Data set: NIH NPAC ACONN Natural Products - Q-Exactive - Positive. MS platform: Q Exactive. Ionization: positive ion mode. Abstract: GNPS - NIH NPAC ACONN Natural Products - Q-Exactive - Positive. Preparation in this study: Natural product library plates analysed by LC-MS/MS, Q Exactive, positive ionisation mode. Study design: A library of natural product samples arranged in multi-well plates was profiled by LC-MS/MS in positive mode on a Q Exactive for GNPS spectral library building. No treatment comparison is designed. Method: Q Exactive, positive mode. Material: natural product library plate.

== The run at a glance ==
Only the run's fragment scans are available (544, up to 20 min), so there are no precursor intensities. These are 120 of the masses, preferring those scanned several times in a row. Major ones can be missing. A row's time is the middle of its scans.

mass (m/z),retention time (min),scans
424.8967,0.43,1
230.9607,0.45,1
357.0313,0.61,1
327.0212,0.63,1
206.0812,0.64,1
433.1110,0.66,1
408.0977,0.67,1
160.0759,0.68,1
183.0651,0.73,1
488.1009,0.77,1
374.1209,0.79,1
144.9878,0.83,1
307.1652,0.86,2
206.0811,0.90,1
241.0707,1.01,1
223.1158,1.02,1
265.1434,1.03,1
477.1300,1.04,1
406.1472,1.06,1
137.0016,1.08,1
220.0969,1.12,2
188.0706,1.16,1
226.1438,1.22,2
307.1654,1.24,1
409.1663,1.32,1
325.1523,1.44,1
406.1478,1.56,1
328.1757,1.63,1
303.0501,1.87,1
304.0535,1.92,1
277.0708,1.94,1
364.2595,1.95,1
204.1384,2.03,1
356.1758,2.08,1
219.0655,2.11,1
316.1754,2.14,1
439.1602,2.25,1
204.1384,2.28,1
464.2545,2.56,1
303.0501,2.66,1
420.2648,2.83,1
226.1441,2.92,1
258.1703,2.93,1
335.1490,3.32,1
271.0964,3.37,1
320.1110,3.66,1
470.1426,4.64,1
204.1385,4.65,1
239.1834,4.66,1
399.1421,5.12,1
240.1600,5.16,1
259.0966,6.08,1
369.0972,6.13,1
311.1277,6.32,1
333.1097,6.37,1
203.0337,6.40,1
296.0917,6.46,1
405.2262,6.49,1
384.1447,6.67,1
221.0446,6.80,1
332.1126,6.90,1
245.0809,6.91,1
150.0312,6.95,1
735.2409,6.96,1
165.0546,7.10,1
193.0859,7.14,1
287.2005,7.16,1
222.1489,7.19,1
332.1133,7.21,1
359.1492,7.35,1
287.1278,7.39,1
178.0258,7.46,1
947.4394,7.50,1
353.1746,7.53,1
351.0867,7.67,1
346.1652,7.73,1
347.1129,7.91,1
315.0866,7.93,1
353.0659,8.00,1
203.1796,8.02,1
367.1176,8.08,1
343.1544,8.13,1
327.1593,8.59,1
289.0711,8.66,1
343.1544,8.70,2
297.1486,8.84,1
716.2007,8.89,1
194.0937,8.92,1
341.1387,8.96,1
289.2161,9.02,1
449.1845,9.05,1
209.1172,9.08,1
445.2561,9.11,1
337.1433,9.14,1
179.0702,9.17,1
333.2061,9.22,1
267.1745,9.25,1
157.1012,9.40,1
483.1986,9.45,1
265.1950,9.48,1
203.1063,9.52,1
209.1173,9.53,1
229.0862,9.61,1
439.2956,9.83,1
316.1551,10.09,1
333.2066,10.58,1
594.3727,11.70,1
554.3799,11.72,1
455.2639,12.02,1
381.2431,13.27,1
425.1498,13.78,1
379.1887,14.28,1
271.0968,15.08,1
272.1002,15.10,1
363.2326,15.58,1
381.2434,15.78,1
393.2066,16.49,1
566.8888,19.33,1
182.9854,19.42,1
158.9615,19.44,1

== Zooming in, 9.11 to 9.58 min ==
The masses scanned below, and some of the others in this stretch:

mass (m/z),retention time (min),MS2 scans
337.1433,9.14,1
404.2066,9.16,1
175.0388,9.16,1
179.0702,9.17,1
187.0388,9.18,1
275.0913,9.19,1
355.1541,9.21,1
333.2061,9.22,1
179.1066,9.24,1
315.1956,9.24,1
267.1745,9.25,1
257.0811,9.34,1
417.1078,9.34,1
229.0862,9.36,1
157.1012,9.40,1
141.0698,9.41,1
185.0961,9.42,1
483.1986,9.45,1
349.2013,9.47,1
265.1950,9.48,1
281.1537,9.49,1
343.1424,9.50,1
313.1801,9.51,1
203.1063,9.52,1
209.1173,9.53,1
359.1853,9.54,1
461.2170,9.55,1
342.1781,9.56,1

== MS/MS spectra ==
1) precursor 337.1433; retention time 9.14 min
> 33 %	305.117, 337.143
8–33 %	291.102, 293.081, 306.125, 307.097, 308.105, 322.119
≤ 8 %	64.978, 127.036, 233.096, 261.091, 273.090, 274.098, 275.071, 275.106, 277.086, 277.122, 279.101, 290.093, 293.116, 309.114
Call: Composition C21H21O4+; not identified further. Estimated probability 1.00.
Fragment ions:
- 233.096: C17H13O+
- 261.091: C18H13O2+
- 273.090: C19H13O2+
- 274.098: C19H14O2+•
- 275.071: C18H11O3+
- 275.106: C19H15O2+
- 277.086: C18H13O3+
- 277.122: C19H17O2+
- 279.101: C18H15O3+
- 290.093: C19H14O3+•
- 291.102: C19H15O3+
- 293.081: C18H13O4+
- 305.117: C20H17O3+
- 306.125: C20H18O3+•
- 307.097: C19H15O4+
- 322.119: C20H18O4+•
- 337.143: C21H21O4+ precursor

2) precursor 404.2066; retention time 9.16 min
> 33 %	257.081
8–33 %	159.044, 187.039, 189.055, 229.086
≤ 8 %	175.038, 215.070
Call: Likely formula C22H26O6 ([M+NH4]+, ion C22H30NO6+). Estimated probability 0.99.
Fragment ions:
- 159.044: C10H7O2+
- 175.038: C10H7O3+
- 187.039: C11H7O3+
- 189.055: C11H9O3+
- 215.070: C13H11O3+
- 229.086: C14H13O3+
- 257.081: C15H13O4+

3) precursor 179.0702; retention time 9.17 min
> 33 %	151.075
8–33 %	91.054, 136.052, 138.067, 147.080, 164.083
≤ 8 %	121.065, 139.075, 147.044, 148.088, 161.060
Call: Composition C10H11O3+; not identified further. Another ion of the same compound would help confirm this. Estimated probability 0.94.
Fragment ions:
- 91.054: C7H7+
- 121.065: C8H9O+
- 136.052: C8H8O2+•
- 138.067: C8H10O2+•
- 147.044: C9H7O2+
- 151.075: C9H11O2+
- 161.060: C10H9O2+

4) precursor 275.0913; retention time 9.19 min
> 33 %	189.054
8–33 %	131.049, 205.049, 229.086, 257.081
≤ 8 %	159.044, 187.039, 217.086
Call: Composition C15H15O5+; not identified further. Estimated probability 1.00. Class: Coumarins and derivatives.
Fragment ions:
- 131.049: C9H7O+
- 159.044: C10H7O2+
- 187.039: C11H7O3+
- 189.054: C11H9O3+
- 205.049: C11H9O4+
- 217.086: C13H13O3+
- 229.086: C14H13O3+
- 257.081: C15H13O4+

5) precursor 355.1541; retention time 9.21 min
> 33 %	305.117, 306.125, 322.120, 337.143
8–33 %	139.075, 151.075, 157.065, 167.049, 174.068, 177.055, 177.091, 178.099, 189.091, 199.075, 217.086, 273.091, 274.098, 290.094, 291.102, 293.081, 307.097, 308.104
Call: Composition C21H23O5+; not identified further. Estimated probability 1.00.
Fragment ions:
- 139.075: C8H11O2+
- 151.075: C9H11O2+
- 157.065: C11H9O+
- 167.049: C12H7O+
- 174.068: C11H10O2+•
- 177.055: C10H9O3+
- 177.091: C11H13O2+
- 178.099: C11H14O2+•
- 189.091: C12H13O2+
- 199.075: C13H11O2+
- 217.086: C13H13O3+
- 273.091: C19H13O2+
- 274.098: C19H14O2+•
- 290.094: C19H14O3+•
- 291.102: C19H15O3+
- 293.081: C18H13O4+
- 305.117: C20H17O3+
- 306.125: C20H18O3+•
- 307.097: C19H15O4+
- 308.104: C19H16O4+•
- 322.120: C20H18O4+•
- 337.143: C21H21O4+

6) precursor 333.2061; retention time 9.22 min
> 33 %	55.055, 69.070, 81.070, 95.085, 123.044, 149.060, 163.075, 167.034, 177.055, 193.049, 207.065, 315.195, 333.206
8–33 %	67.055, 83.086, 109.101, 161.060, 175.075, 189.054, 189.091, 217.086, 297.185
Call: Putatively 6,8-dihydroxy-3-(10-hydroxyundecyl)-3,4-dihydroisochromen-1-one (C20H30O5, [M+H-H2O]+): C(CCCCCCCC(C)O)CC1Cc2cc(O)cc(O)c2C(=O)O1 Branching and double-bond position are not determined by this spectrum. (Benzenoids > Benzene and substituted derivatives).
Fragment ions:
- 55.055: C4H7+
- 67.055: C5H7+
- 69.070: C5H9+
- 81.070: C6H9+
- 83.086: C6H11+
- 95.085: C7H11+
- 109.101: C8H13+
- 123.044: C7H7O2+
- 149.060: C9H9O2+
- 161.060: C10H9O2+
- 163.075: C10H11O2+
- 167.034: C8H7O4+
- 175.075: C11H11O2+
- 177.055: C10H9O3+
- 189.054: C11H9O3+
- 189.091: C12H13O2+
- 193.049: C10H9O4+
- 207.065: C11H11O4+
- 217.086: C13H13O3+
- 297.185: C20H25O2+
- 315.195: C20H27O3+
- 333.206: C20H29O4+ precursor

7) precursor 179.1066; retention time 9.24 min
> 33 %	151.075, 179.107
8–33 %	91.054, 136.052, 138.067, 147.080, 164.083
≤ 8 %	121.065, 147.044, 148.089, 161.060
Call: Level 3: related to the [M+H-H2O]+ ion of 1-(3,4-dimethoxyphenyl)-2-methylpropan-2-ol, COc1ccc(CC(C)(C)O)cc1OC, with -CH2 (-14.0157 Da). Ion formula C11H15O2+. The scaffold is a hypothesis.
Fragment ions:
- 91.054: C7H7+
- 121.065: C8H9O+
- 136.052: C8H8O2+•
- 138.067: C8H10O2+•
- 147.080: C10H11O+
- 151.075: C9H11O2+
- 164.083: C10H12O2+•
- 179.107: C11H15O2+ precursor

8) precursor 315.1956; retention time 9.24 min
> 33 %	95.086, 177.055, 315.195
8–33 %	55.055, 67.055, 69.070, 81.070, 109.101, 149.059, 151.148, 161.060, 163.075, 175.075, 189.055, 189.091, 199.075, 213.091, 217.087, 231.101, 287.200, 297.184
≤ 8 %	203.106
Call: Appears at about the same time as scan 6, and together they fit one molecule, C20H30O5, as [M+H-H2O]+ there and [M+H-2H2O]+ here. The ion is then C20H27O3+.
Fragment ions:
- 55.055: C4H7+
- 67.055: C5H7+
- 69.070: C5H9+
- 81.070: C6H9+
- 95.086: C7H11+
- 109.101: C8H13+
- 149.059: C9H9O2+
- 151.148: C11H19+
- 161.060: C10H9O2+
- 163.075: C10H11O2+
- 175.075: C11H11O2+
- 177.055: C10H9O3+
- 189.055: C11H9O3+
- 189.091: C12H13O2+
- 199.075: C13H11O2+
- 203.106: C13H15O2+
- 213.091: C14H13O2+
- 217.087: C13H13O3+
- 231.101: C14H15O3+
- 287.200: C19H27O2+
- 297.184: C20H25O2+
- 315.195: C20H27O3+ precursor

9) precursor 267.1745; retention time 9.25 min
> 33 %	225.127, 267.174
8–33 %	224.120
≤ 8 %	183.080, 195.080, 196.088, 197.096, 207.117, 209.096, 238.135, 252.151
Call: The ion is best explained as C19H23O+.
Fragment ions:
- 183.080: C13H11O+
- 195.080: C14H11O+
- 197.096: C14H13O+
- 207.117: C16H15+
- 209.096: C15H13O+
- 224.120: C16H16O+•
- 225.127: C16H17O+
- 238.135: C17H18O+•
- 267.174: C19H23O+ precursor

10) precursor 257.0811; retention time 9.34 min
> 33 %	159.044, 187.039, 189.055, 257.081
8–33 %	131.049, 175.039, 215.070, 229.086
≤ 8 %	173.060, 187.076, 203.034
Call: Composition C15H13O4+; not identified further. Estimated probability 1.00. Class: Coumarins and derivatives.
Fragment ions:
- 131.049: C9H7O+
- 159.044: C10H7O2+
- 173.060: C11H9O2+
- 175.039: C10H7O3+
- 187.039: C11H7O3+
- 187.076: C12H11O2+
- 189.055: C11H9O3+
- 203.034: C11H7O4+
- 215.070: C13H11O3+
- 229.086: C14H13O3+
- 257.081: C15H13O4+ precursor

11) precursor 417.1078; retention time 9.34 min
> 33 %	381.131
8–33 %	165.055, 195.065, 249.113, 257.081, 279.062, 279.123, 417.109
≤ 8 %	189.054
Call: Neutral losses: HCl to 381.131.

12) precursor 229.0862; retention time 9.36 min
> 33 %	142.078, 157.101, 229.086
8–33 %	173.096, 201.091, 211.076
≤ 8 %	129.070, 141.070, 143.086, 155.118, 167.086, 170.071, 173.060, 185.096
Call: [M+H]+ of C14H12O3. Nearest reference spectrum trioxsalen, Cc1cc2cc3c(C)cc(=O)oc3c(C)c2o1; the fit is partial, so an isomer is as likely.
Fragment ions:
- 129.070: C10H9+
- 142.078: C11H10+•
- 157.101: C12H13+
- 173.096: C12H13O+
- 185.096: C13H13O+
- 201.091: C13H13O2+
- 229.086: C14H13O3+ precursor

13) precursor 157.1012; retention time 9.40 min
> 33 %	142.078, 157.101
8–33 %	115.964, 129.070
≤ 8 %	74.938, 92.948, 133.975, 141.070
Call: Composition C12H13+; not identified further. May be an in-source fragment. Estimated probability 1.00.
Fragment ions:
- 129.070: C10H9+
- 141.070: C11H9+
- 142.078: C11H10+•
- 157.101: C12H13+ precursor

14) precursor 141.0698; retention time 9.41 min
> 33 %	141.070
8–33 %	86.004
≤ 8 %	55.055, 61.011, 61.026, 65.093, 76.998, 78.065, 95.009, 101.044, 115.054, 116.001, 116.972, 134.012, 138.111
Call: Fragments with one fitting formula: 115.054 C9H7+.

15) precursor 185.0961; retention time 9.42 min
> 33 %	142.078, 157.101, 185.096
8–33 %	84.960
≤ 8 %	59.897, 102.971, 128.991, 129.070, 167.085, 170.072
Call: Composition C13H13O+; not identified further. May be an in-source fragment. Estimated probability 0.99.
Fragment ions:
- 129.070: C10H9+
- 142.078: C11H10+•
- 157.101: C12H13+
- 167.085: C13H11+
- 170.072: C12H10O+•
- 185.096: C13H13O+ precursor

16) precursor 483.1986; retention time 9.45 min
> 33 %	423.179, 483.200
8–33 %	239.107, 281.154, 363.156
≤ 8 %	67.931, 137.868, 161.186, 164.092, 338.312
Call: Candidate ion formulas, none certain: C25H32NaO8+ 0.34.

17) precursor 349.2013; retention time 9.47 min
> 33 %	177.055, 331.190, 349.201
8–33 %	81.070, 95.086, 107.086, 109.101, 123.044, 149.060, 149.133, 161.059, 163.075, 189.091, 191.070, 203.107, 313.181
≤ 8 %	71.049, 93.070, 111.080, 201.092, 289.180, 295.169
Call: Likely formula C20H28O5 ([M+H]+, ion C20H29O5+). Estimated probability 0.84.
Chance of each structure for C20H28O5 [M+H]+:
- 6,8-dihydroxy-3-(10-oxoundecyl)-3,4-dihydroisochromen-1-one, CC(=O)CCCCCCCCCC1Cc2cc(O)cc(O)c2C(=O)O1, p=27%
- none of these, p=73%
Fragment ions:
- 71.049: C4H7O+
- 81.070: C6H9+
- 93.070: C7H9+
- 95.086: C7H11+
- 107.086: C8H11+
- 109.101: C8H13+
- 111.080: C7H11O+
- 123.044: C7H7O2+
- 149.060: C9H9O2+
- 149.133: C11H17+
- 161.059: C10H9O2+
- 163.075: C10H11O2+
- 177.055: C10H9O3+
- 189.091: C12H13O2+
- 191.070: C11H11O3+
- 201.092: C13H13O2+
- 203.107: C13H15O2+
- 289.180: C18H25O3+
- 295.169: C20H23O2+
- 313.181: C20H25O3+
- 331.190: C20H27O4+
- 349.201: C20H29O5+ precursor

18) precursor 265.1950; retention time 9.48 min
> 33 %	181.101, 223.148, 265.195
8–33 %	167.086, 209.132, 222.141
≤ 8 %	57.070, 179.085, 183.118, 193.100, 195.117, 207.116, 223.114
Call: Composition C20H25+; not identified further. Estimated probability 1.00.
Fragment ions:
- 57.070: C4H9+
- 167.086: C13H11+
- 179.085: C14H11+
- 181.101: C14H13+
- 193.100: C15H13+
- 195.117: C15H15+
- 207.116: C16H15+
- 209.132: C16H17+
- 222.141: C17H18+•
- 223.148: C17H19+
- 265.195: C20H25+ precursor

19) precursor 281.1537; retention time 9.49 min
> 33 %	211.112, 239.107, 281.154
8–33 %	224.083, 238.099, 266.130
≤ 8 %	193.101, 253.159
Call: Composition C19H21O2+; not identified further. Estimated probability 0.99.
Fragment ions:
- 193.101: C15H13+
- 211.112: C15H15O+
- 224.083: C15H12O2+•
- 238.099: C16H14O2+•
- 239.107: C16H15O2+
- 253.159: C18H21O+
- 266.130: C18H18O2+•
- 281.154: C19H21O2+ precursor

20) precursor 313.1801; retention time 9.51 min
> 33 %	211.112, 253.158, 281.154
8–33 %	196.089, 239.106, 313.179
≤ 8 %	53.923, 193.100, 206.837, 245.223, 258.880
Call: Composition C20H25O3+; not identified further. May be an in-source fragment. Estimated probability 1.00.
Fragment ions:
- 211.112: C15H15O+
- 239.106: C16H15O2+
- 253.158: C18H21O+
- 281.154: C19H21O2+
- 313.179: C20H25O3+ precursor

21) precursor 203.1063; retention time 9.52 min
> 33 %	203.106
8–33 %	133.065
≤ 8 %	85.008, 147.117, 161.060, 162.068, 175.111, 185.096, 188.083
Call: Composition C13H15O2+; not identified further. Estimated probability 0.93.
Fragment ions:
- 133.065: C9H9O+
- 147.117: C11H15+
- 161.060: C10H9O2+
- 162.068: C10H10O2+•
- 175.111: C12H15O+
- 185.096: C13H13O+
- 188.083: C12H12O2+•
- 203.106: C13H15O2+ precursor

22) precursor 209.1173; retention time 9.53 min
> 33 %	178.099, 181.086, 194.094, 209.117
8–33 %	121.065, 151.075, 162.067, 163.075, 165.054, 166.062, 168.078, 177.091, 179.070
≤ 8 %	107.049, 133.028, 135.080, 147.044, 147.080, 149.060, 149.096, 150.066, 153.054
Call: Composition C12H17O3+; not identified further. Estimated probability 1.00.
Chance of each structure:
- alpha-Asarone, CC=Cc1cc(OC)c(OC)cc1OC as [M+H]+, p=6%
- Isoelemicin, CC=Cc1cc(OC)c(OC)c(OC)c1 as [M+H]+, p=6%
- 1-(3,4,5-trimethoxyphenyl)propan-2-ol, COc1cc(CC(C)O)cc(OC)c1OC as [M+H-H2O]+ (in silico), p=3%
- none of these, p=85%
Fragment ions:
- 107.049: C7H7O+
- 121.065: C8H9O+
- 135.080: C9H11O+
- 147.044: C9H7O2+
- 147.080: C10H11O+
- 149.060: C9H9O2+
- 149.096: C10H13O+
- 151.075: C9H11O2+
- 153.054: C8H9O3+
- 162.067: C10H10O2+•
- 163.075: C10H11O2+
- 165.054: C9H9O3+
- 166.062: C9H10O3+•
- 168.078: C9H12O3+•
- 177.091: C11H13O2+
- 178.099: C11H14O2+•
- 179.070: C10H11O3+
- 181.086: C10H13O3+
- 194.094: C11H14O3+•
- 209.117: C12H17O3+ precursor

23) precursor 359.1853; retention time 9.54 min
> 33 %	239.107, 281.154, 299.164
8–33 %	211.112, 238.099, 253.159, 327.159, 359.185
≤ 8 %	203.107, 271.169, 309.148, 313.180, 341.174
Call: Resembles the [M+H-H2O]+ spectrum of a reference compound (COC(=O)C1(C)CCC(=O)C2(C)c3c(O)cc(C(C)C)cc3C(O)C(OC(C)=O)C12, m/z 401.1959); the precursor differs by -C2H2O. Ion formula C21H27O5+. The link is tentative.
Fragment ions:
- 211.112: C15H15O+
- 238.099: C16H14O2+•
- 239.107: C16H15O2+
- 253.159: C18H21O+
- 271.169: C18H23O2+
- 281.154: C19H21O2+
- 299.164: C19H23O3+
- 309.148: C20H21O3+
- 313.180: C20H25O3+
- 327.159: C20H23O4+
- 341.174: C21H25O4+
- 359.185: C21H27O5+ precursor

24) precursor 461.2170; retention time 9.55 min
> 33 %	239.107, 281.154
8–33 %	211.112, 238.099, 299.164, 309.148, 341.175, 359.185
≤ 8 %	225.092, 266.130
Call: Composition C25H33O8+; not identified further. Estimated probability 1.00. Class: Prenol lipids.
Fragment ions:
- 211.112: C15H15O+
- 225.092: C15H13O2+
- 238.099: C16H14O2+•
- 239.107: C16H15O2+
- 281.154: C19H21O2+
- 299.164: C19H23O3+
- 309.148: C20H21O3+
- 341.175: C21H25O4+
- 359.185: C21H27O5+

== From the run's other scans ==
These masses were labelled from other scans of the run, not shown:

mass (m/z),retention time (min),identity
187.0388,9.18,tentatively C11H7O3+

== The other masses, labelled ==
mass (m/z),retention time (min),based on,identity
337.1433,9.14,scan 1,C21H21O4+
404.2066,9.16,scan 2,probably C22H26O6 [M+NH4]+
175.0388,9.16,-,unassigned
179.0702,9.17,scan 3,probably C10H11O3+
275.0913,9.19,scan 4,C15H15O5+
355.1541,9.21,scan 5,C21H23O5+
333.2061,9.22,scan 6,"putatively 6,8-dihydroxy-3-(10-hydroxyundecyl)-3,4-dihydroisochromen-1-one or an isomer, C20H30O5 [M+H-H2O]+"
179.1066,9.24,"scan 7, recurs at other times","C11H15O2+ (perhaps background, or a peak's tail)"
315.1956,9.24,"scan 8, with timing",probably [M+H-2H2O]+ of the molecule that gives 333.2061 (C20H30O5)
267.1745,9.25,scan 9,C19H23O+
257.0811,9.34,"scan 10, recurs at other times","C15H13O4+ (perhaps background, or a peak's tail)"
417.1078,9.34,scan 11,unassigned
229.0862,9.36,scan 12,"tentatively trioxsalen or an isomer, C14H12O3 [M+H]+"
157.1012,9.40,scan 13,C12H13+
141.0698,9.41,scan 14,unassigned
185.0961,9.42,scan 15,C13H13O+
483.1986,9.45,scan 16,unassigned
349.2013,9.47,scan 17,probably C20H28O5 [M+H]+
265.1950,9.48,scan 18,C20H25+
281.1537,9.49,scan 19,C19H21O2+
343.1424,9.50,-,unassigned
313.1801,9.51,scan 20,C20H25O3+
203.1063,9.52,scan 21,C13H15O2+
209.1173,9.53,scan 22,C12H17O3+
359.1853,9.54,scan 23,C21H27O5+
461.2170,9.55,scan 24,C25H33O8+
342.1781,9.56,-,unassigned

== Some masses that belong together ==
- At 9.22 min, 2 masses probably come from one molecule, putatively 6,8-dihydroxy-3-(10-hydroxyundecyl)-3,4-dihydroisochromen-1-one or an isomer (C20H30O5): 333.2061 [M+H-H2O]+ and 315.1956 [M+H-2H2O]+.